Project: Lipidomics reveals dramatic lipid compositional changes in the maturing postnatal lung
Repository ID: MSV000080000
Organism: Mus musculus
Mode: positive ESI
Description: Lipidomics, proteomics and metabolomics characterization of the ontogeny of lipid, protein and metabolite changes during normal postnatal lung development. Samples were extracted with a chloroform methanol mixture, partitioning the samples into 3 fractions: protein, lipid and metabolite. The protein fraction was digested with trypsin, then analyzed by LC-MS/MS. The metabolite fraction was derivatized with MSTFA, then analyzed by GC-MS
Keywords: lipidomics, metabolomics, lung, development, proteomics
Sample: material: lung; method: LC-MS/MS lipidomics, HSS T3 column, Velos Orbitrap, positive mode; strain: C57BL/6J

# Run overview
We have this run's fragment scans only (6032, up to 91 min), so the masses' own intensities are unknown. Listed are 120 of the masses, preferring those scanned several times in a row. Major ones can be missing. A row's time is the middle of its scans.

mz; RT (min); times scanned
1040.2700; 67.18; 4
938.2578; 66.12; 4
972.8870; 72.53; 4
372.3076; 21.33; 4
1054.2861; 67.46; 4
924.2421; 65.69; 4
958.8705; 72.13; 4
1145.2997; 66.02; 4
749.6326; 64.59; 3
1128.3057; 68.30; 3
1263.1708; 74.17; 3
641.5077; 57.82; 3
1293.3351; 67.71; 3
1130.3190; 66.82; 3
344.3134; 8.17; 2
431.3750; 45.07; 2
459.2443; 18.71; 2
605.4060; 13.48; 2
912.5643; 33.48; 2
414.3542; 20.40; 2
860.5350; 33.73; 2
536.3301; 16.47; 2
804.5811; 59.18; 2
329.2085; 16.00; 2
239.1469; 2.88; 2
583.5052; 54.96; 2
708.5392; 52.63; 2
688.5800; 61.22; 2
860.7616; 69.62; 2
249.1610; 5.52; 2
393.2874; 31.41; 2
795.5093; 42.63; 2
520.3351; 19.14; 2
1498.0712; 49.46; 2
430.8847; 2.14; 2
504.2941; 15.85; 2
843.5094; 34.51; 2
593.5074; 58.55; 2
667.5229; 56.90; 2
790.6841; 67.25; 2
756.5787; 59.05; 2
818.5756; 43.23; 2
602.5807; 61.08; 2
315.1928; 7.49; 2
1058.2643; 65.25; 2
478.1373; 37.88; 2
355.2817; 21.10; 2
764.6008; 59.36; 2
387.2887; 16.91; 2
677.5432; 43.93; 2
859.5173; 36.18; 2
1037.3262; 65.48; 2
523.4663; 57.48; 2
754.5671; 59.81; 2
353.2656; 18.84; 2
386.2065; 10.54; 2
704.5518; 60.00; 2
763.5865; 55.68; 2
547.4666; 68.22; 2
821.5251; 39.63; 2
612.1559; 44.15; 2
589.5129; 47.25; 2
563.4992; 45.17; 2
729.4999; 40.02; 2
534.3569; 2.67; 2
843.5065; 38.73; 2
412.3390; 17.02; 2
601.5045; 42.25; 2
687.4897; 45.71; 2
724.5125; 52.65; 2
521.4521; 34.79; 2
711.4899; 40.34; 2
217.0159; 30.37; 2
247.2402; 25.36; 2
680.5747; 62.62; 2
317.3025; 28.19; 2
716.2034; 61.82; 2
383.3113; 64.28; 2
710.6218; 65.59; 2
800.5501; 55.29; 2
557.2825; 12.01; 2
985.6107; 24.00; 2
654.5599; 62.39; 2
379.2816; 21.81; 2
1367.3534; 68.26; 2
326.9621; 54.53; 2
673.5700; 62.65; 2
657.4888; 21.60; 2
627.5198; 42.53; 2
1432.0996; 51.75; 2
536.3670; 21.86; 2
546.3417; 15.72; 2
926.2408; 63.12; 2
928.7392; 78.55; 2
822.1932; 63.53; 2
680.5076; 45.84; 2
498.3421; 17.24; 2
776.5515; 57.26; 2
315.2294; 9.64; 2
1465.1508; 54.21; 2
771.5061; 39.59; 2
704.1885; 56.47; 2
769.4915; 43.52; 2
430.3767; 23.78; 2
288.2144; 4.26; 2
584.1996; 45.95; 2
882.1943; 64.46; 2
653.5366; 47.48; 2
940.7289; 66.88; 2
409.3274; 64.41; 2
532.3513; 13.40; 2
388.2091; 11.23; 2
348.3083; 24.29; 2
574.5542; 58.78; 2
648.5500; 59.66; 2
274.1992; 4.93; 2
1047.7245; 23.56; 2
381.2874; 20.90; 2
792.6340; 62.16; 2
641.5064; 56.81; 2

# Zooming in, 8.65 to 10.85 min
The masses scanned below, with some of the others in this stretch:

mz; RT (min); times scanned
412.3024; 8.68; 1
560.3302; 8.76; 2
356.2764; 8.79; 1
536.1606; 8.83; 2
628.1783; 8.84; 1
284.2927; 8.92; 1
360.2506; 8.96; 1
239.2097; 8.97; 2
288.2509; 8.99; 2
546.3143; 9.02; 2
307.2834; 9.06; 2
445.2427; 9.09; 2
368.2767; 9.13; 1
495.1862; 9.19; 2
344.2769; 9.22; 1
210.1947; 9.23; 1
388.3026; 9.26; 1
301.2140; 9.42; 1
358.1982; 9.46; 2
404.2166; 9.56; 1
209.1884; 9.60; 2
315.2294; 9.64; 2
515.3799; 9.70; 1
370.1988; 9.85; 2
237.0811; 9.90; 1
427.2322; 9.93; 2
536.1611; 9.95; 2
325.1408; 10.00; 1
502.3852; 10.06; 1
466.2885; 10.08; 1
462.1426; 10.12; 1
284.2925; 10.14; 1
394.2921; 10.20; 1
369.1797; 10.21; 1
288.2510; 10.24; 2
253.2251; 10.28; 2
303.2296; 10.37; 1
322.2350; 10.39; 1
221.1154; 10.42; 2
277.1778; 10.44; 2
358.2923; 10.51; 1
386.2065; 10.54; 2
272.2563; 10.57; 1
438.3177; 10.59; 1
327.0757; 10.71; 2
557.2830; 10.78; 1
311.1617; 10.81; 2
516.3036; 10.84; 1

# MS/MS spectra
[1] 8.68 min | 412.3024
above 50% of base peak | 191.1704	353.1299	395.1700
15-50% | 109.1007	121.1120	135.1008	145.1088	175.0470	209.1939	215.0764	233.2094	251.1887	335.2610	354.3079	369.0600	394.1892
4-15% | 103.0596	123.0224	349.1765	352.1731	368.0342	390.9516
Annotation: Ion formula probably C23H42NO5+.

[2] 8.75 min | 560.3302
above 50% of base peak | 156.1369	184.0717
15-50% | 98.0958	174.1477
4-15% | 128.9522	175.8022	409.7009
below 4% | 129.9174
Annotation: Tentative formulas, best first: C28H51NO8P+ 0.57. If right, neutral C28H50NO8P, [M+H]+. Assuming C28H51NO8P+: fragment formulas: 184.0717 C5H15NO4P+, 174.1477 C9H20NO2+, 156.1369 C9H18NO+, 98.0958 C6H12N+.

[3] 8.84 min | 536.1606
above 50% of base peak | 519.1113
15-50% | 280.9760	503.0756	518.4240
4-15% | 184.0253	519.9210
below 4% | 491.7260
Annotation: Likely siloxane background ion. A better scan would help confirm this. (p = 0.93)

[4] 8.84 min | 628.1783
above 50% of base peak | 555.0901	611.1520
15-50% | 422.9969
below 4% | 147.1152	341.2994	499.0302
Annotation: Neutral losses: NH3 to 611.1520. Tentative formulas, best first: C28H32F2NO13+ 0.14.

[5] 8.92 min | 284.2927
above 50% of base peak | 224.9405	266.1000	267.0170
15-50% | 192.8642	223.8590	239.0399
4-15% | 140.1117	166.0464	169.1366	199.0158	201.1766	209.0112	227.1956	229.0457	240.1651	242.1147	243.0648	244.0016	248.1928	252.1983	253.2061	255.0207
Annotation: Ion formula probably C18H38NO+. Much of the strong signal is not assigned to this ion.

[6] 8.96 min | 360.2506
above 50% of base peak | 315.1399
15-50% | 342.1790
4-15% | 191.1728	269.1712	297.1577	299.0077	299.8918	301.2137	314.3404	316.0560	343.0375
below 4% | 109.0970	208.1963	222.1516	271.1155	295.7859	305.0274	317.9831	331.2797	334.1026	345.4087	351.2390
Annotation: Ion formula probably C22H34NO3+. A better scan would help confirm this. Much of the strong signal is not assigned to this ion.

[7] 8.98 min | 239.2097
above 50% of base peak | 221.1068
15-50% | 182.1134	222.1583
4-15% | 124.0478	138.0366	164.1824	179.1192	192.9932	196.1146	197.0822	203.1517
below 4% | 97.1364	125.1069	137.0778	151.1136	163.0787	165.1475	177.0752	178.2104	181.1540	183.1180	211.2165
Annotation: Composition C14H27N2O+; not identified further. A better scan would help confirm this. Much of the strong signal is not assigned to this ion.

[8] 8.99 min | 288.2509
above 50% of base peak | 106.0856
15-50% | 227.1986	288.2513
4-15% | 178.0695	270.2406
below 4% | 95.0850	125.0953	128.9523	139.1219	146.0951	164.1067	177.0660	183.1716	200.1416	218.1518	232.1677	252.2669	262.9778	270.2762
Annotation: Likely Lauryl diethanolamide, CCCCCCCCCCCC(=O)N(CCO)CCO or a close isomer (C16H33NO3, [M+H]+). (p = 0.82). Class: Fatty Acyls.
Assigned peaks: m/z 288.2513 C16H34NO3+ precursor | m/z 270.2406 C16H32NO2+ (loss of H2O) | m/z 227.1986 C14H27O2+ (loss of C2H7NO) | m/z 106.0856 C4H12NO2+ (loss of C12H22O)
Chance of each structure for C16H33NO3 [M+H]+: Lauryl diethanolamide, CCCCCCCCCCCC(=O)N(CCO)CCO: 43% | none of these: 57%

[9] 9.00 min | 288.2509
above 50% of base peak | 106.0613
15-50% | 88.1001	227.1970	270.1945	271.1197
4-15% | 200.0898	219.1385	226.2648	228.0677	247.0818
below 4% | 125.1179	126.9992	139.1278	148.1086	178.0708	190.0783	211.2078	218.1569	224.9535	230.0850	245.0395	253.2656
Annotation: Ion formula probably C16H34NO3+. (p = 0.84)

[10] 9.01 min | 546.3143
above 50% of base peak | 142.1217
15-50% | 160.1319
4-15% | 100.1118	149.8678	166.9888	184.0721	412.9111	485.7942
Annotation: Tentative formulas, best first: C27H49NO8P+ 0.65. If right, neutral C27H48NO8P, [M+H]+. Assuming C27H49NO8P+: fragment formulas: 184.0721 C5H15NO4P+, 166.9888 C7H4O3P+, 160.1319 C8H18NO2+, 142.1217 C8H16NO+, 100.1118 C6H14N+.

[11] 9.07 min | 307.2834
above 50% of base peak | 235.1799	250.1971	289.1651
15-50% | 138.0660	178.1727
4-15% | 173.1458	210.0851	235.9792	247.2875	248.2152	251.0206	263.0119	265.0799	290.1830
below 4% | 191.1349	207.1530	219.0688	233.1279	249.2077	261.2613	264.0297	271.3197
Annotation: Composition C18H35N4+; not identified further. A better scan would help confirm this. Much of the strong signal is not assigned to this ion.

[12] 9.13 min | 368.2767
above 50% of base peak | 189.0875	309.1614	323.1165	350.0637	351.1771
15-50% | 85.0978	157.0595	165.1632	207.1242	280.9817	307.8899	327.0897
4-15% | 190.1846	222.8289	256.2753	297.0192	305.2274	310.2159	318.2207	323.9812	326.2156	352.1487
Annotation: Fragments with one fitting formula: 165.1632 C12H21+, 157.0595 C6H9N2O3+.

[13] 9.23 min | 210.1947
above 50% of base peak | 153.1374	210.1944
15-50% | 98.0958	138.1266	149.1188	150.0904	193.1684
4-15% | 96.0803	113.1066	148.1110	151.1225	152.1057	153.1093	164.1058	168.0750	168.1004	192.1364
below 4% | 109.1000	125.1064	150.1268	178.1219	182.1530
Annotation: Likely formula C12H23N3 ([M+H]+, ion C12H24N3+). (p = 0.84).
Assigned peaks: m/z 210.1944 C12H24N3+ precursor | m/z 193.1684 C12H21N2+ (loss of NH3) | m/z 153.1374 C9H17N2+ (loss of C3H7N) | m/z 149.1188 C10H15N+• | m/z 138.1266 C9H16N+ (loss of C3H8N2) | m/z 113.1066 C6H13N2+ (loss of C6H11N) | m/z 98.0958 C6H12N+ (loss of C6H12N2) | m/z 96.0803 C6H10N+ (loss of C6H14N2)

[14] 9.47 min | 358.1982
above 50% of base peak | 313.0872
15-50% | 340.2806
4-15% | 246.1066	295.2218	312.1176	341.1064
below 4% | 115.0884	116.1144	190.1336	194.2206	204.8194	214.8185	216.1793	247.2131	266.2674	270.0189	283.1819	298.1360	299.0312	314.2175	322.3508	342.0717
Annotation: Ion formula probably C21H28NO4+. Much of the strong signal is not assigned to this ion.

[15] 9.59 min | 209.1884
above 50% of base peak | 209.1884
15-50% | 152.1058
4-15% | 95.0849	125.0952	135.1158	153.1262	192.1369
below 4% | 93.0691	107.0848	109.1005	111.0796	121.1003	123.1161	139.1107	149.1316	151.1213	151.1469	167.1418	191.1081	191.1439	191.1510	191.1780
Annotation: Likely formula C14H24O ([M+H]+, ion C14H25O+). (p = 0.86).
Assigned peaks: m/z 209.1884 C14H25O+ precursor | m/z 191.1780 C14H23+ (loss of H2O) | m/z 167.1418 C11H19O+ (loss of C3H6) | m/z 153.1262 C10H17O+ (loss of C4H8) | m/z 151.1469 C11H19+ (loss of C3H6O) | m/z 149.1316 C11H17+ (loss of C3H8O) | m/z 139.1107 C9H15O+ (loss of C5H10) | m/z 135.1158 C10H15+ (loss of C4H10O) | m/z 125.0952 C8H13O+ (loss of C6H12) | m/z 123.1161 C9H15+ (loss of C5H10O) | m/z 121.1003 C9H13+ (loss of C5H12O) | m/z 111.0796 C7H11O+ (loss of C7H14) | m/z 109.1005 C8H13+ (loss of C6H12O) | m/z 107.0848 C8H11+ (loss of C6H14O) | m/z 95.0849 C7H11+ (loss of C7H14O)

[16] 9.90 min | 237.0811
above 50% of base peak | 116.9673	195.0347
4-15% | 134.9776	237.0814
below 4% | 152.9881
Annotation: Likely inorganic or metal-containing ion. (p = 0.93)

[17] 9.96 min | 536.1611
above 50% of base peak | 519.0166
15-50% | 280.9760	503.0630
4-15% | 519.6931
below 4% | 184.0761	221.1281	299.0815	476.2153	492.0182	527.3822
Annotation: Likely siloxane background ion. A better scan would help confirm this. (p = 0.93)

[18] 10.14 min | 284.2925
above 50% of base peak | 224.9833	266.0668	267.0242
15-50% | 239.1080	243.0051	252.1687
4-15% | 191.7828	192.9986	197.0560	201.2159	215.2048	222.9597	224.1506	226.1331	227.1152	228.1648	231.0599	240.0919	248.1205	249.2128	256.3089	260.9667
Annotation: Ion formula probably C18H38NO+. Much of the strong signal is not assigned to this ion.

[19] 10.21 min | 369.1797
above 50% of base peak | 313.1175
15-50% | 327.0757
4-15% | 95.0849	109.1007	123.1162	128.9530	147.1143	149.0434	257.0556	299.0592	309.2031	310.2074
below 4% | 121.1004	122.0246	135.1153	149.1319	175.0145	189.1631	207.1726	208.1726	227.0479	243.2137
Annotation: Neutral losses: C4H8 to 313.1175. Fragments with one fitting formula: 149.0434 C5H9O5+, 123.1162 C9H15+, 109.1007 C8H13+.

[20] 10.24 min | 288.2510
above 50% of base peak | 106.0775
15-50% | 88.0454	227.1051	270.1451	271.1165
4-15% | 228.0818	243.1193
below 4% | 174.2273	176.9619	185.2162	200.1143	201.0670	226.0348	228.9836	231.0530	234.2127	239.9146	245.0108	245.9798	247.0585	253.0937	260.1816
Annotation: Ion formula probably C16H34NO3+. (p = 0.84).
Assigned peaks: m/z 106.0775 C8H10+•

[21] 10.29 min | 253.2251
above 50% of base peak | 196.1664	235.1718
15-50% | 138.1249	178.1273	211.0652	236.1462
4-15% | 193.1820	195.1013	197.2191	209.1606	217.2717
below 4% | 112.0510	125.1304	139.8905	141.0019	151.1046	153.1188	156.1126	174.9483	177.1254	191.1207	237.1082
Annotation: Composition C15H29N2O+; not identified further. A better scan would help confirm this. Much of the strong signal is not assigned to this ion.

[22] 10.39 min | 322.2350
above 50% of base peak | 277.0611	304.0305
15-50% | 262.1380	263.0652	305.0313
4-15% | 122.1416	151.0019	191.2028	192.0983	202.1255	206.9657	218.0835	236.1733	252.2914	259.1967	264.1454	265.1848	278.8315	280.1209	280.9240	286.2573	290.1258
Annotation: Ion formula probably C19H32NO3+. Much of the strong signal is not assigned to this ion.

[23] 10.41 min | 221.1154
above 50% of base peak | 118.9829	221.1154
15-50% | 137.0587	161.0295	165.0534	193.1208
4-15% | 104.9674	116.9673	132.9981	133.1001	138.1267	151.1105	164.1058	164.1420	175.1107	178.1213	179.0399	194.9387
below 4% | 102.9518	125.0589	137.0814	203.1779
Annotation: Ion formula probably C13H17O3+.

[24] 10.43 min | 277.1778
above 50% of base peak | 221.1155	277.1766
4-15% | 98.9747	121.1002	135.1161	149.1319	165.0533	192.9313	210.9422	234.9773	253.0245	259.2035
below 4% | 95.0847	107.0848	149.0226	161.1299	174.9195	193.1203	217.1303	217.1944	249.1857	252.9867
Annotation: Neutral losses: C4H8 to 221.1155. Fragments with one fitting formula: 149.1319 C11H17+, 135.1161 C10H15+, 121.1002 C9H13+. Tentative formulas, best first: C17H25O3+ 0.48.

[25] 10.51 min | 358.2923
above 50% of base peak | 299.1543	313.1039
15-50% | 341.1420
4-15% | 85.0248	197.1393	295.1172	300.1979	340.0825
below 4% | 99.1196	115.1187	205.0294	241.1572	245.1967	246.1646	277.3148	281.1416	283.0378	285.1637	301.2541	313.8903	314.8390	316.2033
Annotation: Composition C20H40NO4+; not identified further. A better scan would help confirm this. Much of the strong signal is not assigned to this ion.

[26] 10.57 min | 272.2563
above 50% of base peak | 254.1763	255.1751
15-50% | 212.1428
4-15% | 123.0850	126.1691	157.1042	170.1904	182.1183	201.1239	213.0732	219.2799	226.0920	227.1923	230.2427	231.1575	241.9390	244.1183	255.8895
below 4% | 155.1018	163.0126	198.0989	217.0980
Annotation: Ion formula probably C16H34NO2+. Much of the strong signal is not assigned to this ion.

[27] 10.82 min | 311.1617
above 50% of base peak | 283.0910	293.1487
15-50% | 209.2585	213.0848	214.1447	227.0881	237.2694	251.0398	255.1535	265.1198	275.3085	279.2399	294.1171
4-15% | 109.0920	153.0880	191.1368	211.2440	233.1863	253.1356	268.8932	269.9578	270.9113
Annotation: Composition C20H23O3+; not identified further. A better scan would help confirm this. Much of the strong signal is not assigned to this ion.

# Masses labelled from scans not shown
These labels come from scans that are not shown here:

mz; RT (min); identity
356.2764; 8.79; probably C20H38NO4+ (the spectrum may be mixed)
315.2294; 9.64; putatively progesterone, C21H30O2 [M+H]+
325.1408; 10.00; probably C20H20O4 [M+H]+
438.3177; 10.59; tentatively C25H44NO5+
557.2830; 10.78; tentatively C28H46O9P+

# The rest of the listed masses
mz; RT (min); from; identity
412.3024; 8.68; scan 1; tentatively C23H42NO5+
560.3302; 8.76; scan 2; unassigned
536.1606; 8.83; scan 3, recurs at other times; probably a siloxane background ion (perhaps background, or a peak's tail)
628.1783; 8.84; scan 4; unassigned
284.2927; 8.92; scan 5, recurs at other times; tentatively C18H38NO+ (the spectrum may be mixed) (perhaps background, or a peak's tail)
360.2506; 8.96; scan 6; tentatively C22H34NO3+ (the spectrum may be mixed)
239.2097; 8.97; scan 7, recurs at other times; probably C14H27N2O+ (the spectrum may be mixed) (perhaps background, or a peak's tail)
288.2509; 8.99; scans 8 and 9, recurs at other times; likely Lauryl diethanolamide or an isomer, C16H33NO3 [M+H]+, usually a lab contaminant (perhaps background, or a peak's tail)
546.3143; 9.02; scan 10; unassigned
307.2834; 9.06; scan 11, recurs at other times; probably C18H35N4+ (the spectrum may be mixed) (perhaps background, or a peak's tail)
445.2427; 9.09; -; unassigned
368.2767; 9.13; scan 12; unassigned
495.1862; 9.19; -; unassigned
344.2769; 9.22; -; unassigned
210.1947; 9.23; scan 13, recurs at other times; probably C12H23N3 [M+H]+ (perhaps background, or a peak's tail)
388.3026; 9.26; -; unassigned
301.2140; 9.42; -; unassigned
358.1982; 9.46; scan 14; tentatively C21H28NO4+ (the spectrum may be mixed)
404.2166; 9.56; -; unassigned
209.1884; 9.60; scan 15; probably C14H24O [M+H]+
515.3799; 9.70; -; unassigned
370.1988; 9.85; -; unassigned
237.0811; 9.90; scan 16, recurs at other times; probably an inorganic or metal-containing ion (perhaps background, or a peak's tail)
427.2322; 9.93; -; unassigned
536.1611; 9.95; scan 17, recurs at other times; probably a siloxane background ion (perhaps background, or a peak's tail)
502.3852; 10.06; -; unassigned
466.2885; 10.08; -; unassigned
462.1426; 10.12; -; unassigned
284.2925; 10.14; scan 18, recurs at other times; tentatively C18H38NO+ (the spectrum may be mixed) (perhaps background, or a peak's tail)
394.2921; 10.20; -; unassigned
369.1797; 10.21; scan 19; unassigned
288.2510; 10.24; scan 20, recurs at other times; tentatively C16H34NO3+ (perhaps background, or a peak's tail)
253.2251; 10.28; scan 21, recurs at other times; probably C15H29N2O+ (the spectrum may be mixed) (perhaps background, or a peak's tail)
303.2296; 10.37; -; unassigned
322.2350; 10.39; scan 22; tentatively C19H32NO3+ (the spectrum may be mixed)
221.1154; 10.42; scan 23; tentatively C13H17O3+
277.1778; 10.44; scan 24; unassigned
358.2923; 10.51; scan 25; probably C20H40NO4+ (the spectrum may be mixed)
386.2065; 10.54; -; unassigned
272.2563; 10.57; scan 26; tentatively C16H34NO2+ (the spectrum may be mixed)
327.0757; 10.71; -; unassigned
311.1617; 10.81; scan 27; probably C20H23O3+ (the spectrum may be mixed)
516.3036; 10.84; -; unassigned